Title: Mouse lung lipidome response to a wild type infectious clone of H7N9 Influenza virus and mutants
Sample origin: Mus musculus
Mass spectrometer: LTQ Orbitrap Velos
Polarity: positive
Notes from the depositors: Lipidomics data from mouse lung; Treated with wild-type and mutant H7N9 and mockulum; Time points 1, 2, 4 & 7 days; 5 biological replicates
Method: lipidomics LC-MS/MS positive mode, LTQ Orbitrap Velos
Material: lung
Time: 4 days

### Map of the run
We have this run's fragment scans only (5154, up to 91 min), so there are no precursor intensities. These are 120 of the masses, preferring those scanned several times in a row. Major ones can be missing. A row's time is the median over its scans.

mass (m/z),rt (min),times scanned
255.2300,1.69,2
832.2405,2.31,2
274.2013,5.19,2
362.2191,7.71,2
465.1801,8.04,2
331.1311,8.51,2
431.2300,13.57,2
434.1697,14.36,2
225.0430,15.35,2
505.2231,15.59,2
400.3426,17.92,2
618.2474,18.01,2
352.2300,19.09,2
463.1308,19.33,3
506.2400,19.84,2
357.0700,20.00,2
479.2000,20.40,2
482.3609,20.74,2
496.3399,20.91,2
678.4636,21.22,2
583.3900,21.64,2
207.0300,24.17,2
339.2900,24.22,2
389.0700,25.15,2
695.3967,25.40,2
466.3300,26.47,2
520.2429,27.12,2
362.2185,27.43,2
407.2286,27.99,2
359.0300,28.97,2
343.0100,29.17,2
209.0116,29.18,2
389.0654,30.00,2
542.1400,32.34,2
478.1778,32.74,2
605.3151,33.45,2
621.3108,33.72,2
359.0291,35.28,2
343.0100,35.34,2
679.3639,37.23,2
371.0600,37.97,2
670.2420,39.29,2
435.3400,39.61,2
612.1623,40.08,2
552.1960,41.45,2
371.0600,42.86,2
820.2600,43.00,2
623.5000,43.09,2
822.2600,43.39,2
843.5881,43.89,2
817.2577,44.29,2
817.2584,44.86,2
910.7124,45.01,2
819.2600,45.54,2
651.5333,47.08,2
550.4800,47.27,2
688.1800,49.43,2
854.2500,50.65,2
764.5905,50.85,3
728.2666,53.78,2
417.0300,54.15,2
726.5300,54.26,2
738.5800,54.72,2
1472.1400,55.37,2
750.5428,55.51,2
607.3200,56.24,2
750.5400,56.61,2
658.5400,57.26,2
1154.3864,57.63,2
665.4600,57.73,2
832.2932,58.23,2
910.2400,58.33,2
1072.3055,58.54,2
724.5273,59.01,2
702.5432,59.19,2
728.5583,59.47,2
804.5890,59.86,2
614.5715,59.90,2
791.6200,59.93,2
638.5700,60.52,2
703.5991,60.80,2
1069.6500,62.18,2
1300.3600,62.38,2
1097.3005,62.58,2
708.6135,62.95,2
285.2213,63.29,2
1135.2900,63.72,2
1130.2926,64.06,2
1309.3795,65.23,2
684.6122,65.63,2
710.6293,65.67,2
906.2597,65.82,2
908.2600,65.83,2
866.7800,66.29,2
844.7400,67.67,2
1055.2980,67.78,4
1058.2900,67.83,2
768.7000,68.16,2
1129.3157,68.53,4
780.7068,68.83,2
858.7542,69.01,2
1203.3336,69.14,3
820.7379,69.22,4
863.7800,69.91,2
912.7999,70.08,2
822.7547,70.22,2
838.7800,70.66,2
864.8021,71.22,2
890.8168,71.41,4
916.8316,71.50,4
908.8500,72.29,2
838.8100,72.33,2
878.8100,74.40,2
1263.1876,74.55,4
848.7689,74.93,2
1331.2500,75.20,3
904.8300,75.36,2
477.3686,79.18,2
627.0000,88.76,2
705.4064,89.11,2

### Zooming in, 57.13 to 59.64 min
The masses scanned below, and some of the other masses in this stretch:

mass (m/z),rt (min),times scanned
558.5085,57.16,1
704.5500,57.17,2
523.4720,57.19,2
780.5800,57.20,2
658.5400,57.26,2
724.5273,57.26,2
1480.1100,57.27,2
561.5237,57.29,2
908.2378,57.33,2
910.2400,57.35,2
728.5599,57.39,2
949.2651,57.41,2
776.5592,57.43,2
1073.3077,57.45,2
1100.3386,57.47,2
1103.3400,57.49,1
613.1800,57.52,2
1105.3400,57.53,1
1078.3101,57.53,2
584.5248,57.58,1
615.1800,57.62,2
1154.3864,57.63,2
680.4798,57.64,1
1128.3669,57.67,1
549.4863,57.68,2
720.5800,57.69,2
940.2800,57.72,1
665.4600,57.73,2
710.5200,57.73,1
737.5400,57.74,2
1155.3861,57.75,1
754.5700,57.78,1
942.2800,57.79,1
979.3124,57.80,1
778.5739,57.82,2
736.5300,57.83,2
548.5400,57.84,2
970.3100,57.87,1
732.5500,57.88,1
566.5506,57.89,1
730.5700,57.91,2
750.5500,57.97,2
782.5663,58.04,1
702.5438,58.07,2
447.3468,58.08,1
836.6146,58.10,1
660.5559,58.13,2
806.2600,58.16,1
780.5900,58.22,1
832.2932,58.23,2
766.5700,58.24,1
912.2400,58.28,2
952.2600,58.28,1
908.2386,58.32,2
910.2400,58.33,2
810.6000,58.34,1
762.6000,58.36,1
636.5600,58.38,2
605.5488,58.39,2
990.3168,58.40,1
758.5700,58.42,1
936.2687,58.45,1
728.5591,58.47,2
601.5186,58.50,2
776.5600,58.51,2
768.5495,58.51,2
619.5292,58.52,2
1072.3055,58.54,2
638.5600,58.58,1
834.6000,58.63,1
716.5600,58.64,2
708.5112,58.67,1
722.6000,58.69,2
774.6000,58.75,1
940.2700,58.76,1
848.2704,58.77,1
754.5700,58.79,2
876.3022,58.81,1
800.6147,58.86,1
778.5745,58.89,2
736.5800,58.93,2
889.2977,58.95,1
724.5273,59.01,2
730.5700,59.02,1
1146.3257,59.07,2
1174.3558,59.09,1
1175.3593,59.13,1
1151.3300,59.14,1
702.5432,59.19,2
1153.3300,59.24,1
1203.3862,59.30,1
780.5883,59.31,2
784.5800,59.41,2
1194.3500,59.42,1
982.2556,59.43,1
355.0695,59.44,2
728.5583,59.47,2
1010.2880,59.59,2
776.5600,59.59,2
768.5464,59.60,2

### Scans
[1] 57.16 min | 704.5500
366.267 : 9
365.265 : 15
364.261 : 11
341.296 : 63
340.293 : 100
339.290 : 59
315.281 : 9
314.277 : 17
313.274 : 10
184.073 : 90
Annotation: Tentative composition C39H77NO7P+. The selected precursor is its M+2 isotope peak. (p = 0.70)

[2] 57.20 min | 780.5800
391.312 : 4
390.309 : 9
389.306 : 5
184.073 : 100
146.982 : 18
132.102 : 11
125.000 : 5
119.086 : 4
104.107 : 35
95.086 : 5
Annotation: Small ions: 104.107 C5H14NO+, 95.086 C7H11+. No formula scored well. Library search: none.

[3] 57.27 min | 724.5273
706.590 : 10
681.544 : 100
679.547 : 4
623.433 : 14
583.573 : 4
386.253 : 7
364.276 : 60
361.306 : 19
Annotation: Tentative composition C41H75NO7P+. This scan alone may not settle the call. Much of the strong signal is not assigned to this ion.

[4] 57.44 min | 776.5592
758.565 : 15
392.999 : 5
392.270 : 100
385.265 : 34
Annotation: Composition C45H79NO7P+; not identified further. This scan alone may not settle the call. (p = 0.96)

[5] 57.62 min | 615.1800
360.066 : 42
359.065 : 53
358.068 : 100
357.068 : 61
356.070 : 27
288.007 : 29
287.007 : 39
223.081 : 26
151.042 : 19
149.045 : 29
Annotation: Ranked ion formulas (unconfirmed): C27H32N2NaO13+, score 0.10. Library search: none.

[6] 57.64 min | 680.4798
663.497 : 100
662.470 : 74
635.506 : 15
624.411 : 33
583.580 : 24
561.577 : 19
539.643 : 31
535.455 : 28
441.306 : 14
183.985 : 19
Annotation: Precursor loses H2O to 662.470. Tentative composition C42H67NO4P+. Another ion of the same compound would help confirm this. Much of the strong signal is not assigned to this ion.

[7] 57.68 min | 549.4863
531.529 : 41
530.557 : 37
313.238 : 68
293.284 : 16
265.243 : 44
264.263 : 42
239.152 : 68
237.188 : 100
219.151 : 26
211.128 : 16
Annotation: Composition C35H65O4+; not identified further. This scan alone may not settle the call.

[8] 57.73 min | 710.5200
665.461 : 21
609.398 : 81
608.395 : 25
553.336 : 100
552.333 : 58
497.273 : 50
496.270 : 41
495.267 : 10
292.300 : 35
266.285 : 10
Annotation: Precursor loses C2H7N to 665.461. Ranked ion formulas (unconfirmed): C40H72NO9+, score 0.76. Top candidate: [M+H]+ of C40H71NO9. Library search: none.

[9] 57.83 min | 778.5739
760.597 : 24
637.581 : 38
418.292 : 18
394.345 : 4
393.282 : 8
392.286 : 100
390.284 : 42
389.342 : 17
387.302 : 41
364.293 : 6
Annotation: Tentative composition C45H81NO7P+. (p = 0.65)

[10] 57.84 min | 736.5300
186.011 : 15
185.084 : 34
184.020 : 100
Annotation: Tentative composition C42H75NO7P+. This scan alone may not settle the call. Much of the strong signal is not assigned to this ion.

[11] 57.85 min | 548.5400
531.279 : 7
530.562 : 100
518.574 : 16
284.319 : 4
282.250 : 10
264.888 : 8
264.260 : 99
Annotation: Composition C36H70NO2+; not identified further. This scan alone may not settle the call. Much of the strong signal is not assigned to this ion.

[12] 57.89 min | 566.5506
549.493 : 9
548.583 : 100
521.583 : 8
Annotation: Tentative composition C36H72NO3+. This scan alone may not settle the call.

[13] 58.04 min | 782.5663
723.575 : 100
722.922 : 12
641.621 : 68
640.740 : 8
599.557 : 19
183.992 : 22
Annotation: Tentative composition C42H82NNaO8P+.

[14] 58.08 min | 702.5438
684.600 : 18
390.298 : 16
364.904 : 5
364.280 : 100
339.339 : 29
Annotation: Composition C39H77NO7P+; not identified further. This scan alone may not settle the call.

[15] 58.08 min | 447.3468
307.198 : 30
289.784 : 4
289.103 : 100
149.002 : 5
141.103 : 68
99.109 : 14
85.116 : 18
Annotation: Tentative composition C28H47O4+. This scan alone may not settle the call. Much of the strong signal is not assigned to this ion.

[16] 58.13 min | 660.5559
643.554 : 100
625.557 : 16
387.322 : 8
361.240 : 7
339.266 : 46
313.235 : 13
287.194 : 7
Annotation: Tentative composition C41H74NO5+. (p = 0.61)

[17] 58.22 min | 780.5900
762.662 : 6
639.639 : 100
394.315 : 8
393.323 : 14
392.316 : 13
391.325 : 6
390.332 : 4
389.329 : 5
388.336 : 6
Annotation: Tentative composition C45H83NO7P+. This scan alone may not settle the call. Much of the strong signal is not assigned to this ion.

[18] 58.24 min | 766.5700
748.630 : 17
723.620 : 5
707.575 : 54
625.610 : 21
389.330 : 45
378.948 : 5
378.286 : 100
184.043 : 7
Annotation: Tentative composition C44H81NO7P+.

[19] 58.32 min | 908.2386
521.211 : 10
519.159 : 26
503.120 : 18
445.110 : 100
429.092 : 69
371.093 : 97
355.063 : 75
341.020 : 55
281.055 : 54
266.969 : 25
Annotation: Reads as siloxane background ion. This scan alone may not settle the call. (p = 0.93)

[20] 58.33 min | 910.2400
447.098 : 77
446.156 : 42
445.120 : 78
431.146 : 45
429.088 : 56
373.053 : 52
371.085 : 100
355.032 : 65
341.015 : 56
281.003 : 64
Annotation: Reads as siloxane background ion. This scan alone may not settle the call. (p = 0.93)

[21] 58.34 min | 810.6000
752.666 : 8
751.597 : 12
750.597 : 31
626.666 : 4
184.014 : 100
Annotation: Tentative composition C46H85NO8P+. This scan alone may not settle the call. (p = 0.71)

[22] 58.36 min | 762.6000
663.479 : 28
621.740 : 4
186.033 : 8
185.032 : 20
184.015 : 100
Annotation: Likely the lipid PC 34:0 (C42H84NO8P, [M+H]+). (p = 0.73)

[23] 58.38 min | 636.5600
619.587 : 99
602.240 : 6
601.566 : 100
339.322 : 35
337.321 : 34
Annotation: Reads as inorganic or metal-containing ion. (p = 0.80)

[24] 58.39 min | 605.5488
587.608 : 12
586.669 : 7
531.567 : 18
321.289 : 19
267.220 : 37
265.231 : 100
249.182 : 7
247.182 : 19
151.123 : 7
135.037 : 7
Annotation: Tentative composition C39H73O4+. This scan alone may not settle the call.

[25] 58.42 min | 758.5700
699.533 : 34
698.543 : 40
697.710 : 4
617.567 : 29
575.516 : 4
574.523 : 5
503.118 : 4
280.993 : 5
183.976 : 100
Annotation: Tentative composition C42H81NO8P+. This scan alone may not settle the call.

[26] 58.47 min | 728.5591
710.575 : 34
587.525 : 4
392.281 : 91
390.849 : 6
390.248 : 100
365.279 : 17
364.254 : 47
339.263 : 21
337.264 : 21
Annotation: Composition C41H79NO7P+; not identified further. This scan alone may not settle the call.

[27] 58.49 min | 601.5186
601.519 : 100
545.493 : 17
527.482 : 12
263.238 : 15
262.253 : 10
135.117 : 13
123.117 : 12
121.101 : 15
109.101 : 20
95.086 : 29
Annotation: Tentative composition C39H69O4+. (p = 0.85)

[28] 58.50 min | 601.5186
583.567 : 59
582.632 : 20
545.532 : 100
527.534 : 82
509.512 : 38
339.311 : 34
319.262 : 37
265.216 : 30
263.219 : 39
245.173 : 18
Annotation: Assigned product ions: 545.532 C37H69O2+, 509.512 C37H65+, 319.262 C21H35O2+. Tentative composition C39H69O4+.

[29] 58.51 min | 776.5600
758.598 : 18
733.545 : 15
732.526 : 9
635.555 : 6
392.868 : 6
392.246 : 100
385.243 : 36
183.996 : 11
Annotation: Tentative composition C45H79NO7P+. This scan alone may not settle the call.

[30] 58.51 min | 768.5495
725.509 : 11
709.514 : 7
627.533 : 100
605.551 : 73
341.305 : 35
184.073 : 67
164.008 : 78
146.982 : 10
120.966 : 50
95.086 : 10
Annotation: Precursor loses C2H8NO4P to 627.533. Tentative composition C41H80NNaO8P+. This scan alone may not settle the call. (p = 0.64)

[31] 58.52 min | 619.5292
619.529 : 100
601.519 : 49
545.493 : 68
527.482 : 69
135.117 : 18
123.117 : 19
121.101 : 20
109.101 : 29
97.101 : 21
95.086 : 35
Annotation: Precursor loses H2O to 601.519. Fragments: 601.519 C39H69O4+, 545.493 C36H65O3+, 527.482 C36H63O2+. Ion C39H71O5+, likely [M+H]+ of C39H70O5; structure open. (p = 0.85)

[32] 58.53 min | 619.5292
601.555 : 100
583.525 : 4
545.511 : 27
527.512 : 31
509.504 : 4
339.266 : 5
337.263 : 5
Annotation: Reads as inorganic or metal-containing ion. (p = 0.80)

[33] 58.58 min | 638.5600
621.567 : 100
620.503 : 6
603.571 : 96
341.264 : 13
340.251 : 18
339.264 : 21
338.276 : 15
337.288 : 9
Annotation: Reads as inorganic or metal-containing ion. This scan alone may not settle the call. (p = 0.72)

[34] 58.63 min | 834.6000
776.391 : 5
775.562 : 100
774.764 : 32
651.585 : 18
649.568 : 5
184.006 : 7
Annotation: Tentative composition C48H85NO8P+. (p = 0.59)

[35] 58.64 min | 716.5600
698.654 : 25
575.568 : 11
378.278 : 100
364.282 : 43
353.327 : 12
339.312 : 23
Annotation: Ion C40H79NO7P+, likely [M+H]+ of C40H78NO7P; structure open. (p = 0.93) Class: Glycerophospholipids. This scan alone may not settle the call.

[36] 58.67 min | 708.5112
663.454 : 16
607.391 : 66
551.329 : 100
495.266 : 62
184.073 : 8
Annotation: Precursor loses C2H7N to 663.454. Ranked ion formulas (unconfirmed): C44H71NO4P+, score 0.10. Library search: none.

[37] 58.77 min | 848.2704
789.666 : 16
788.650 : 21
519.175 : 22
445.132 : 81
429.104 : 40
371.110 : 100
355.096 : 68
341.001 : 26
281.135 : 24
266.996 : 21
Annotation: Reads as siloxane background ion. This scan alone may not settle the call. (p = 0.92)

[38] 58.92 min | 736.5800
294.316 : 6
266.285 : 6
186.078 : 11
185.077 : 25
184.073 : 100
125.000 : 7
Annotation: Peaks explained: 184.073 C5H15NO4P+, 125.000 C2H6O4P+. Tentatively the lipid PC O-32:0;O (C40H82NO8P, [M+H]+). (p = 0.83)

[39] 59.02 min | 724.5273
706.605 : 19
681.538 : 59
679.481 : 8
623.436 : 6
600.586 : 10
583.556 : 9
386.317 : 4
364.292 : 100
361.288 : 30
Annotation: Tentative composition C41H75NO7P+. This scan alone may not settle the call.

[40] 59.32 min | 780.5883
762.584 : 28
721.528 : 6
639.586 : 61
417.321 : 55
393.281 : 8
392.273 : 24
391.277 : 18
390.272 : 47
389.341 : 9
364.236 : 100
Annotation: Tentative composition C45H83NO7P+. This scan alone may not settle the call.

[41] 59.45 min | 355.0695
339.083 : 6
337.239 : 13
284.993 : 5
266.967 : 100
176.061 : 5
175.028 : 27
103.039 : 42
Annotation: Reads as siloxane background ion. This scan alone may not settle the call. (p = 0.93)

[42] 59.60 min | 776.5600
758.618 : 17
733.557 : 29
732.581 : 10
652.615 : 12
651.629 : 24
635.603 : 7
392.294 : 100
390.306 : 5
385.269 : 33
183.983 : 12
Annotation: Precursor loses HNCO to 733.557. Tentative composition C45H79NO7P+. (p = 0.73)

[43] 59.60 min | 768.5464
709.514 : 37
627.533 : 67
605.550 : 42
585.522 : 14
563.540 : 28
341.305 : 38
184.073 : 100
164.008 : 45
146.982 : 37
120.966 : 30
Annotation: No formula scored well. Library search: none.

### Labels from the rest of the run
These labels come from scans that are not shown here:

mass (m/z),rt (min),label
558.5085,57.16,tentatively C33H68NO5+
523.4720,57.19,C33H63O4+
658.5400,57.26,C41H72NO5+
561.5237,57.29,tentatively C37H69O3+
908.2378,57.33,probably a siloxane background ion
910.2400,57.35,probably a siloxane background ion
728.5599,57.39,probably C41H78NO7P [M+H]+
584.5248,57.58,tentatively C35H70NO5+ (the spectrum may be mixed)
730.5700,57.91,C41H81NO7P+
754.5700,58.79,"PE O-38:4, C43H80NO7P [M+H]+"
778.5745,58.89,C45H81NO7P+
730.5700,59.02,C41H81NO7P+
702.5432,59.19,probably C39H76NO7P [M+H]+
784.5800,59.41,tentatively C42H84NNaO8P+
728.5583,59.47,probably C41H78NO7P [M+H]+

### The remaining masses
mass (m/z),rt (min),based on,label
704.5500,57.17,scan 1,perhaps an isotope peak of C39H77NO7P+
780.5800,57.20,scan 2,not assigned
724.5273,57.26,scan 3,tentatively C41H75NO7P+ (the spectrum may be mixed)
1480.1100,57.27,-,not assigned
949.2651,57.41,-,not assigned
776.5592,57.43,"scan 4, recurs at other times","probably C45H79NO7P+ (perhaps background, or a peak's tail)"
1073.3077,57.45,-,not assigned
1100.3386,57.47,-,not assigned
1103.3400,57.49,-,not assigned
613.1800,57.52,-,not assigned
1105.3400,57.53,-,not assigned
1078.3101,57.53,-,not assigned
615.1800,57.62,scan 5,not assigned
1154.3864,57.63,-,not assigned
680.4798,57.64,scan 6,tentatively C42H67NO4P+ (the spectrum may be mixed)
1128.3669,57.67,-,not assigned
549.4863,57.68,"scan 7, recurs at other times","probably C35H65O4+ (perhaps background, or a peak's tail)"
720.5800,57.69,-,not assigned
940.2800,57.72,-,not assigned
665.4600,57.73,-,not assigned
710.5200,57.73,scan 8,not assigned
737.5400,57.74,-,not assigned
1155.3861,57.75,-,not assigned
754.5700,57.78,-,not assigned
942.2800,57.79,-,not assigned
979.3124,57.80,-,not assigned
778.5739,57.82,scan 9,tentatively C45H81NO7P+
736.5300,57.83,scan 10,tentatively C42H75NO7P+ (the spectrum may be mixed)
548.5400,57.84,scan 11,probably C36H70NO2+ (the spectrum may be mixed)
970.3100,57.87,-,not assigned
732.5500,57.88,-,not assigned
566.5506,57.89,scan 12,tentatively C36H72NO3+
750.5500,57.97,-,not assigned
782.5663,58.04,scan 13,tentatively C42H82NNaO8P+
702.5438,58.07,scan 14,probably C39H77NO7P+
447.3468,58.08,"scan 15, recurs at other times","tentatively C28H47O4+ (the spectrum may be mixed) (perhaps background, or a peak's tail)"
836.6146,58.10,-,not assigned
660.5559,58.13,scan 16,tentatively C41H74NO5+
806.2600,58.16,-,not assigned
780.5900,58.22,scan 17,tentatively C45H83NO7P+ (the spectrum may be mixed)
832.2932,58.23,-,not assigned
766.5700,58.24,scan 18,tentatively C44H81NO7P+
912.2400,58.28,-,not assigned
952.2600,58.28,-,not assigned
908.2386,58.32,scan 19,probably a siloxane background ion
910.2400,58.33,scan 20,probably a siloxane background ion
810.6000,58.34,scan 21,tentatively C46H85NO8P+
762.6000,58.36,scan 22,"likely PC 34:0, C42H84NO8P [M+H]+"
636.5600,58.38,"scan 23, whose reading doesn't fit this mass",not assigned
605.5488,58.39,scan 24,tentatively C39H73O4+
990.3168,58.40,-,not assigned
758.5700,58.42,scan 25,tentatively C42H81NO8P+
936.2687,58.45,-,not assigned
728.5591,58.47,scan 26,probably C41H79NO7P+
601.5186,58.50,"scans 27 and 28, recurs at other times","tentatively C39H69O4+ (perhaps background, or a peak's tail)"
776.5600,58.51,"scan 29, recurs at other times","tentatively C45H79NO7P+ (perhaps background, or a peak's tail)"
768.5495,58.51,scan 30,tentatively C41H80NNaO8P+
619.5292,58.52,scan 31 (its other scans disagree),probably C39H70O5 [M+H]+
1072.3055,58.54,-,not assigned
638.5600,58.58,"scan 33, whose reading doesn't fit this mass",not assigned
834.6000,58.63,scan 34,tentatively C48H85NO8P+
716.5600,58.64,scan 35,probably C40H78NO7P [M+H]+
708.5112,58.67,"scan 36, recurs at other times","not assigned (perhaps background, or a peak's tail)"
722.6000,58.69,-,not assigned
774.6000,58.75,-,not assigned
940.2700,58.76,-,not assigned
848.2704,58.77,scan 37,probably a siloxane background ion
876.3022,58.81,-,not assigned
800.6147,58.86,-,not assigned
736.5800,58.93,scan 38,"tentatively PC O-32:0;O, C40H82NO8P [M+H]+"
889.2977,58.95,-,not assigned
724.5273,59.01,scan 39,tentatively C41H75NO7P+
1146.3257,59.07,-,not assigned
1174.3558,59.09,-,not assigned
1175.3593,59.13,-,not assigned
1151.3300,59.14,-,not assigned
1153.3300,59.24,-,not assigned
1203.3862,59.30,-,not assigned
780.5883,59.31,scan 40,tentatively C45H83NO7P+
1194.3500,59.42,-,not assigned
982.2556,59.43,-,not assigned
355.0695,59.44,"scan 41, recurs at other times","probably a siloxane background ion (perhaps background, or a peak's tail)"
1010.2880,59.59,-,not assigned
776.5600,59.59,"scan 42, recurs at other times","tentatively C45H79NO7P+ (perhaps background, or a peak's tail)"
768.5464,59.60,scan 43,not assigned